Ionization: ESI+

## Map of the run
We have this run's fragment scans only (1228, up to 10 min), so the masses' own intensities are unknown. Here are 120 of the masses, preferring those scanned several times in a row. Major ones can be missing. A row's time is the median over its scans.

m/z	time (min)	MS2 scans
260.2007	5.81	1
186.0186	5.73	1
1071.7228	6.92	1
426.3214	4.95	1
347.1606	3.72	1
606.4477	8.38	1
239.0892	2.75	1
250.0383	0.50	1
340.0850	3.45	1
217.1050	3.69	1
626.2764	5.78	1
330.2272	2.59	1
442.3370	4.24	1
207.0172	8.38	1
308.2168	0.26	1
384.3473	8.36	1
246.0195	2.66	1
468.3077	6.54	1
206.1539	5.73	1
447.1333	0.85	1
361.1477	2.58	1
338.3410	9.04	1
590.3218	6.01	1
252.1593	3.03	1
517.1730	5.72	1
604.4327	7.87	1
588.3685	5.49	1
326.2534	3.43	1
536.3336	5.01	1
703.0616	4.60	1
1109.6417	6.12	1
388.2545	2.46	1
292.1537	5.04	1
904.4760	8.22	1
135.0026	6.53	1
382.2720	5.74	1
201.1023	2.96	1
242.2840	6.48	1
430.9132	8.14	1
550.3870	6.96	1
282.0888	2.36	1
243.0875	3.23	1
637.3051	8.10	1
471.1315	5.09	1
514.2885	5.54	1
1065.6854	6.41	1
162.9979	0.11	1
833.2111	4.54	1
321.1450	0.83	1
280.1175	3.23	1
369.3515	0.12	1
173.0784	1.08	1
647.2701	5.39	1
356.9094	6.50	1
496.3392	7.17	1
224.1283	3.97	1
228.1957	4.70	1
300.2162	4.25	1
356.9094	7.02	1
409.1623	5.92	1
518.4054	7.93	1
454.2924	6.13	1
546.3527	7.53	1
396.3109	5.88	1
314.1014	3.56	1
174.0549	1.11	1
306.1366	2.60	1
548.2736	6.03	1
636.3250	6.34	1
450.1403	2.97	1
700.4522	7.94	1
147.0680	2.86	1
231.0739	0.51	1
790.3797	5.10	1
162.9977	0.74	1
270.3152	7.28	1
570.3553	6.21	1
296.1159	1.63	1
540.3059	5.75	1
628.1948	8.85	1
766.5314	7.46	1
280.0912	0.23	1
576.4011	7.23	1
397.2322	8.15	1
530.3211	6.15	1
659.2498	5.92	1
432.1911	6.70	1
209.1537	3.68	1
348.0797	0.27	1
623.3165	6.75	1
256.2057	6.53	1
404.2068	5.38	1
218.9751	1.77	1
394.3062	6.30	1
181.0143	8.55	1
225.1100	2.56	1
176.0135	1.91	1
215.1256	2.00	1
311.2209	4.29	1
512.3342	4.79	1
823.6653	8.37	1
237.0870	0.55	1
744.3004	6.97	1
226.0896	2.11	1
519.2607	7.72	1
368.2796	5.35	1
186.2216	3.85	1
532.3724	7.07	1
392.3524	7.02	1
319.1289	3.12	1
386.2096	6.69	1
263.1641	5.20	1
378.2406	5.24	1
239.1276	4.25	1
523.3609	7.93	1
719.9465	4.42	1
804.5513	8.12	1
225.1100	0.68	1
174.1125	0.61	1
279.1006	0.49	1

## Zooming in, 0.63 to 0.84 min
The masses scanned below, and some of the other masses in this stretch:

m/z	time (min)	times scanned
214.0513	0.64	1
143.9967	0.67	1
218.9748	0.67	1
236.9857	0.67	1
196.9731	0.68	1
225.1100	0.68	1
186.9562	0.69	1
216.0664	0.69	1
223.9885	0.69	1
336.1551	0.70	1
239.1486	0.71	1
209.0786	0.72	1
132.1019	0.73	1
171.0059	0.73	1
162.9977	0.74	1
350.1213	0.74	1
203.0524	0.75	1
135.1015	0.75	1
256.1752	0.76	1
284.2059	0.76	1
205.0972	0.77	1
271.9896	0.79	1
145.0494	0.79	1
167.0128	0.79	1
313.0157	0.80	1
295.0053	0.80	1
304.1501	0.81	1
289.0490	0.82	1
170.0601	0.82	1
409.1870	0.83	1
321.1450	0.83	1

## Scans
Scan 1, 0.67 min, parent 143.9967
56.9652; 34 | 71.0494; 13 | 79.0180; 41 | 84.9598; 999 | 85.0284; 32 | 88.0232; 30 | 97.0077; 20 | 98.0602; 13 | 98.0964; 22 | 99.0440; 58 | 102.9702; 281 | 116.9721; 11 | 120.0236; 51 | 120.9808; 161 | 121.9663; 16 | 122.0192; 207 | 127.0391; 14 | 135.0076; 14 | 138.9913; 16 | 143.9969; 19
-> Likely inorganic or metal-containing ion.

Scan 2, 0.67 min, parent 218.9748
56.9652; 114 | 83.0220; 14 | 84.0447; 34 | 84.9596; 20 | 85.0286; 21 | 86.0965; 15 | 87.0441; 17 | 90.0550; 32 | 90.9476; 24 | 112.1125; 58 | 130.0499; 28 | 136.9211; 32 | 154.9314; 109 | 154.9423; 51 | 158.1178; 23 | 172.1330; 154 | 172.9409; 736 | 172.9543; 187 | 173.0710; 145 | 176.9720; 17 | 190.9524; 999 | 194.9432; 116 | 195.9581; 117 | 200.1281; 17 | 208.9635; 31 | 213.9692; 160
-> Likely inorganic or metal-containing ion.

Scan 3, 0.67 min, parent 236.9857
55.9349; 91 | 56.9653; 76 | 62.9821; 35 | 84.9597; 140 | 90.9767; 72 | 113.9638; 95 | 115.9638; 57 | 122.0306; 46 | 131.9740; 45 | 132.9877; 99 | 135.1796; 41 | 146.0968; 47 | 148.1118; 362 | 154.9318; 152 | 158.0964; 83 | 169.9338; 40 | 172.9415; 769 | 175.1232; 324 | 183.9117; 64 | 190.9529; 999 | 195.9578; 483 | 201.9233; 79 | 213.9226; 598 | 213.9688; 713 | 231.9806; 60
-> Likely inorganic or metal-containing ion.

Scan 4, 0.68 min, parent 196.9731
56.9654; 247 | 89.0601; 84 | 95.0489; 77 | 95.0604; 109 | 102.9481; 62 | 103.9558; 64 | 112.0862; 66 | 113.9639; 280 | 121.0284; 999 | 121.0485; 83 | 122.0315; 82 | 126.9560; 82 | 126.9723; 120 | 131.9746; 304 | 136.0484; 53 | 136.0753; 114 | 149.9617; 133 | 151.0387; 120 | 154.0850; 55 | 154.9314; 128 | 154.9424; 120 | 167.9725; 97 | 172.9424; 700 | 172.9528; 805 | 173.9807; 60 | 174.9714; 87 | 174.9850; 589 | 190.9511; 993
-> Likely inorganic or metal-containing ion.

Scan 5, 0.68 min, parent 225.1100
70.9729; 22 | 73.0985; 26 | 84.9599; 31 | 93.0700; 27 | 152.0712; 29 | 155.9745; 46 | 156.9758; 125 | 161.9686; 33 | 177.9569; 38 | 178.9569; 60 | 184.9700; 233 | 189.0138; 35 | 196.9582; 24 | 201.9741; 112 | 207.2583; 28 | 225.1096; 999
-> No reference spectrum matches. No formula scored well. Small ions: 152.0712 C8H10NO2+.

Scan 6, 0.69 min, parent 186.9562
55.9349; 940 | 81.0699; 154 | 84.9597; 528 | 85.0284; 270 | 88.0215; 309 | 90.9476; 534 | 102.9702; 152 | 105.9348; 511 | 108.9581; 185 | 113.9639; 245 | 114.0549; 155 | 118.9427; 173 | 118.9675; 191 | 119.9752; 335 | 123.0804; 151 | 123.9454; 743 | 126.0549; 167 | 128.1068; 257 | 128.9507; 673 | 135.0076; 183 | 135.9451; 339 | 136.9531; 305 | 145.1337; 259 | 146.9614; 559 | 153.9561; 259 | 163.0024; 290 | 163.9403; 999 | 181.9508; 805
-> Likely inorganic or metal-containing ion.

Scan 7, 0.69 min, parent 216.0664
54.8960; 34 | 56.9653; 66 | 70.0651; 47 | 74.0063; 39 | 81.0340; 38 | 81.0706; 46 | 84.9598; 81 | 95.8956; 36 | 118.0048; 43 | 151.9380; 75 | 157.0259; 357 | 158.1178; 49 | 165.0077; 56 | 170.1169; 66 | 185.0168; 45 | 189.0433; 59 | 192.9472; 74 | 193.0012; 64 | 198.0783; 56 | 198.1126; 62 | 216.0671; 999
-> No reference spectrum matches. No formula scored well. Small ions: 81.0340 C5H5O+.

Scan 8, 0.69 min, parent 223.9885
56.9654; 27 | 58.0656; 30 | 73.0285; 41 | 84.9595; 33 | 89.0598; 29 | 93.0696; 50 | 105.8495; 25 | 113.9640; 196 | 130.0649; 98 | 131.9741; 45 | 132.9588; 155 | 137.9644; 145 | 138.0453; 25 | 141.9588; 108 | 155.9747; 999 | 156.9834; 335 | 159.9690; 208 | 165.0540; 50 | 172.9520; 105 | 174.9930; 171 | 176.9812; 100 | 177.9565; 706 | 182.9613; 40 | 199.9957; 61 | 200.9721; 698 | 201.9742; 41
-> Likely inorganic or metal-containing ion.

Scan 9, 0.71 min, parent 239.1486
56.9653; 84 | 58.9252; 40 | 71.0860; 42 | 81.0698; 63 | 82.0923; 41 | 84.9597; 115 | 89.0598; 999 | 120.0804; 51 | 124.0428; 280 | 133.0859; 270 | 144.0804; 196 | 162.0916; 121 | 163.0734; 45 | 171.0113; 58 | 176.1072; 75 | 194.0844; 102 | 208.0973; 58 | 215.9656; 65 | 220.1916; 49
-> Ion formula probably C10H23O6+. May be an in-source fragment.
Assigned peaks: m/z 71.0860 C5H11+ (loss of C5H12O6) | m/z 81.0698 C6H9+ | m/z 89.0598 C4H9O2+ (loss of C6H14O4) | m/z 133.0859 C6H13O3+ (loss of C4H10O3)

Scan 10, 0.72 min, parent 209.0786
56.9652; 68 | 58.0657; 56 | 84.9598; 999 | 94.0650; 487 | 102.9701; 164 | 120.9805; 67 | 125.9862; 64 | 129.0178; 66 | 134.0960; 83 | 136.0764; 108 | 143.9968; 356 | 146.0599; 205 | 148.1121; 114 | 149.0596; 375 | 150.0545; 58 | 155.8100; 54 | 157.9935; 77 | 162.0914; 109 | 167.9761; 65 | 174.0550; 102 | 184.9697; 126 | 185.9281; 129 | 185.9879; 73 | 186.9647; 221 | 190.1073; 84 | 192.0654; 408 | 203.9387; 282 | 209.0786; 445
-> Ion formula probably C9H14NaO4+. This ion alone may not settle the call. Some main peaks are unassigned, so the spectrum may be mixed.

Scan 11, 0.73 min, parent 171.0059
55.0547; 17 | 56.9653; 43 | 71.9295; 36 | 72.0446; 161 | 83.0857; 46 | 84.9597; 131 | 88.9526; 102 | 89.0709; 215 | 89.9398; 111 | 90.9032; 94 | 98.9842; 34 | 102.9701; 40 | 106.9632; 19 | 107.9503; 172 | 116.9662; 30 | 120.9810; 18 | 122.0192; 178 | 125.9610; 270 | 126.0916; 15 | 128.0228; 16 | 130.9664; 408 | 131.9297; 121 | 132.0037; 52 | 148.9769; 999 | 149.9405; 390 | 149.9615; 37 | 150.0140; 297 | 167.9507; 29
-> Likely inorganic or metal-containing ion.

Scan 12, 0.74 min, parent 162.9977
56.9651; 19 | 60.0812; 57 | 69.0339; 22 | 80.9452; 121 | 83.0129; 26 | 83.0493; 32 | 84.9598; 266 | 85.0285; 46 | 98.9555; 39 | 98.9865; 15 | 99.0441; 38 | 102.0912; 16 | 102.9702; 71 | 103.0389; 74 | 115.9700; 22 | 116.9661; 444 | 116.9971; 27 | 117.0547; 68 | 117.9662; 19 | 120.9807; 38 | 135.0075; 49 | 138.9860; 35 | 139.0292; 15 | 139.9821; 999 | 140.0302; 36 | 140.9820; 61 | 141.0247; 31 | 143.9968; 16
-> Likely inorganic or metal-containing ion. This scan alone may not settle the call.

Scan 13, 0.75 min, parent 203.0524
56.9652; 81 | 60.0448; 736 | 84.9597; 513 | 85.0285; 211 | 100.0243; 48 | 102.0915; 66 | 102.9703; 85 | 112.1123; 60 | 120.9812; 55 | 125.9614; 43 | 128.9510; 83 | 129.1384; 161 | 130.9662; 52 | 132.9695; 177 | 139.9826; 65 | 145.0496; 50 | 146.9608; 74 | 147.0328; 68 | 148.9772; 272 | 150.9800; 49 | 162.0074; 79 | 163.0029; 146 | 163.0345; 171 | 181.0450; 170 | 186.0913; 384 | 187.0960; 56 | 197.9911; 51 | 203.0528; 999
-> Probably not a sample metabolite as such: calcium adduct ion, CaC6H15N2OS+.

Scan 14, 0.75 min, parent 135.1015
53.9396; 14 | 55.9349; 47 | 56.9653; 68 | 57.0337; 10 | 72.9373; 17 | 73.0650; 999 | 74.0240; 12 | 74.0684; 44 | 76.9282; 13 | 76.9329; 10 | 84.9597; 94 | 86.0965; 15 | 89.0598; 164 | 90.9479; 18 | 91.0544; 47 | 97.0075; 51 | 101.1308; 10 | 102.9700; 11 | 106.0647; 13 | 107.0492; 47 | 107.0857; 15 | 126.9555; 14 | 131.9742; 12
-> Likely 2-(2-Ethoxyethoxy)ethanol, CCOCCOCCO (C6H14O3, [M+H]+). Likely class: Organooxygen compounds.
Assigned peaks: m/z 73.0650 C4H9O+ (*CCOCC) | m/z 89.0598 C4H9O2+ (loss of C2H6O)
Candidates for C6H14O3 [M+H]+, with the chance of each: 2-(2-Ethoxyethoxy)ethanol, CCOCCOCCO, p=80% | something else, p=20%

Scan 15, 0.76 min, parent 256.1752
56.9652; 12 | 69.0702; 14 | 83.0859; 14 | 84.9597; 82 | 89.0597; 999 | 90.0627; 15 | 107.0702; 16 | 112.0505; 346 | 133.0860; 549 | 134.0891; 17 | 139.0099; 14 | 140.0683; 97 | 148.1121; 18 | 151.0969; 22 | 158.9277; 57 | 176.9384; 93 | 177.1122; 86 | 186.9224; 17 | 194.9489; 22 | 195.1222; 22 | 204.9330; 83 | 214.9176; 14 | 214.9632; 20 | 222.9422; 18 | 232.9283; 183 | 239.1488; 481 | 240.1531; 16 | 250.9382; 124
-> Likely pentaethylene glycol, OCCOCCOCCOCCOCCO (C10H22O6, [M+NH4]+). Likely class: Organooxygen compounds.
Assigned peaks: m/z 89.0597 C4H9O2+ (*CCOCCO) | m/z 133.0860 C6H13O3+ (*CCOCCOCCO) | m/z 177.1122 C8H17O4+ (*CCOCCOCCOCCO) | m/z 239.1488 C10H23O6+ (loss of NH3)
Candidates for C10H22O6 [M+NH4]+, with the chance of each: pentaethylene glycol, OCCOCCOCCOCCOCCO, p=82% | something else, p=18%

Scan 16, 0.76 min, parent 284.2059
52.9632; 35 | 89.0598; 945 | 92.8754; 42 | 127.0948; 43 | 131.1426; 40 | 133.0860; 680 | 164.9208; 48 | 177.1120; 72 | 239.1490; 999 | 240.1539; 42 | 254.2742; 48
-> Tentatively 3,6,9,12,15-Pentaoxaheptadecan-1-ol, CCOCCOCCOCCOCCOCCO (C12H26O6, [M+NH4]+). Likely class: Organooxygen compounds.
Assigned peaks: m/z 89.0598 C4H9O2+ | m/z 131.1426 C8H19O+ (loss of C4H11NO5) | m/z 133.0860 C6H13O3+ | m/z 239.1490 C10H23O6+ (loss of C2H7N)
Candidates for C12H26O6 [M+NH4]+, with the chance of each: 3,6,9,12,15-Pentaoxaheptadecan-1-ol, CCOCCOCCOCCOCCOCCO, p=54% | something else, p=46%

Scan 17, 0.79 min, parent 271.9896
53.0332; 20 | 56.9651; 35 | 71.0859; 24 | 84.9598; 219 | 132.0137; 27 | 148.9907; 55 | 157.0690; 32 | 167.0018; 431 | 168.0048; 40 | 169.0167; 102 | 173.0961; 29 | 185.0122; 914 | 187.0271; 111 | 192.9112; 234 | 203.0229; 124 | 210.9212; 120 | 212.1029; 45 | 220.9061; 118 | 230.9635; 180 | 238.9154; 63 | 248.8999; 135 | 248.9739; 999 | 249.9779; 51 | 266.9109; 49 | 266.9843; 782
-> Likely metal adduct ion.

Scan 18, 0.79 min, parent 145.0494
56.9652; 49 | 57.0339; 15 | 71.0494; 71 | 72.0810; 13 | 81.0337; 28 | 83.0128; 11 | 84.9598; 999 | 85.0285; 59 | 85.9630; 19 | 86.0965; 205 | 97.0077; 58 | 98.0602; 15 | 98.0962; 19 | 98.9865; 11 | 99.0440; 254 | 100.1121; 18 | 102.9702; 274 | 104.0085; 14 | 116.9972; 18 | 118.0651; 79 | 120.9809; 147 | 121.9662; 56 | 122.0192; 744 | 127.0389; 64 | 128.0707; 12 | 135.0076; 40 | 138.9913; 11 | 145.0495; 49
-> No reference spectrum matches. No formula scored well. Neutral losses: CH2O2 to 99.0440. Small ions: 127.0389 C6H7O3+, 99.0440 C5H7O2+, 85.0285 C4H5O2+, 71.0494 C4H7O+.

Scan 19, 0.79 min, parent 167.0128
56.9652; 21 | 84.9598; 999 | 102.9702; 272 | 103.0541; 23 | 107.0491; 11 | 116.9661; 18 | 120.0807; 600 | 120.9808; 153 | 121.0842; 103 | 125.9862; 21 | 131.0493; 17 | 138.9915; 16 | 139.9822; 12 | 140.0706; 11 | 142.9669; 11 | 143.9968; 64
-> Probably not a sample metabolite as such: calcium adduct ion, CaC5H7N2O2+.

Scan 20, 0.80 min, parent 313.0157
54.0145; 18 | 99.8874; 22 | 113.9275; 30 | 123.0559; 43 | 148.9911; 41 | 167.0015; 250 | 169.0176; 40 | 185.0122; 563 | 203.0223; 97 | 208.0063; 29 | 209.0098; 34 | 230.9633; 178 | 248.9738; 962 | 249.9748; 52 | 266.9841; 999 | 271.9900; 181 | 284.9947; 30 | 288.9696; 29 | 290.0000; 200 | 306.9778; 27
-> Likely metal adduct ion.

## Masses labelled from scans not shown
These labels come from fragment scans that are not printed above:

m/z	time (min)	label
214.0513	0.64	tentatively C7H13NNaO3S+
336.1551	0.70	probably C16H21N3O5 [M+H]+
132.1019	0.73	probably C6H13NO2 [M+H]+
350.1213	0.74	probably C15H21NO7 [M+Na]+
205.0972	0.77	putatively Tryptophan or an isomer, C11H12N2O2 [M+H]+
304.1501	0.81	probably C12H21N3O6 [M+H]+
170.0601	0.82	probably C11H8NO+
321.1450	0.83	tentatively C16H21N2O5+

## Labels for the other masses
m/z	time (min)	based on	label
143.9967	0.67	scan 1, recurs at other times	probably an inorganic or metal-containing ion (perhaps background, or a peak's tail)
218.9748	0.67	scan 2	probably an inorganic or metal-containing ion
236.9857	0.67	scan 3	probably an inorganic or metal-containing ion
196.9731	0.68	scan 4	probably an inorganic or metal-containing ion
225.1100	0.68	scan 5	no label
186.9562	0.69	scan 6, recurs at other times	probably an inorganic or metal-containing ion (perhaps background, or a peak's tail)
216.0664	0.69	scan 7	no label
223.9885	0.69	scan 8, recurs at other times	probably an inorganic or metal-containing ion (perhaps background, or a peak's tail)
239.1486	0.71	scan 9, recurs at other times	tentatively C10H23O6+ (perhaps background, or a peak's tail)
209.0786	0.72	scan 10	tentatively C9H14NaO4+ (the spectrum may be mixed)
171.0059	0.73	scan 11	probably an inorganic or metal-containing ion
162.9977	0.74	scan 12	probably an inorganic or metal-containing ion
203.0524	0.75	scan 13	probably a calcium adduct ion
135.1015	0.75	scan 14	likely 2-(2-Ethoxyethoxy)ethanol, C6H14O3 [M+H]+, usually a lab contaminant
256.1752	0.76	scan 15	likely pentaethylene glycol, C10H22O6 [M+NH4]+, usually a lab contaminant
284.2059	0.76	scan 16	tentatively 3,6,9,12,15-Pentaoxaheptadecan-1-ol, C12H26O6 [M+NH4]+, usually a lab contaminant
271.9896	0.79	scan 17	probably a metal adduct ion
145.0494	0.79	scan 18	no label
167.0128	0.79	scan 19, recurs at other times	probably a calcium adduct ion (perhaps background, or a peak's tail)
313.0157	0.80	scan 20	probably a metal adduct ion
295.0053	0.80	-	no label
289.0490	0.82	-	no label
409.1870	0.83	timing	probably [2M+H]+ of the molecule that gives 205.0972 (putatively Tryptophan or an isomer)

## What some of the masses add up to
- At 0.77 min, 2 masses probably come from one molecule, putatively Tryptophan or an isomer (C11H12N2O2): 205.0972 [M+H]+ and 409.1870 [2M+H]+.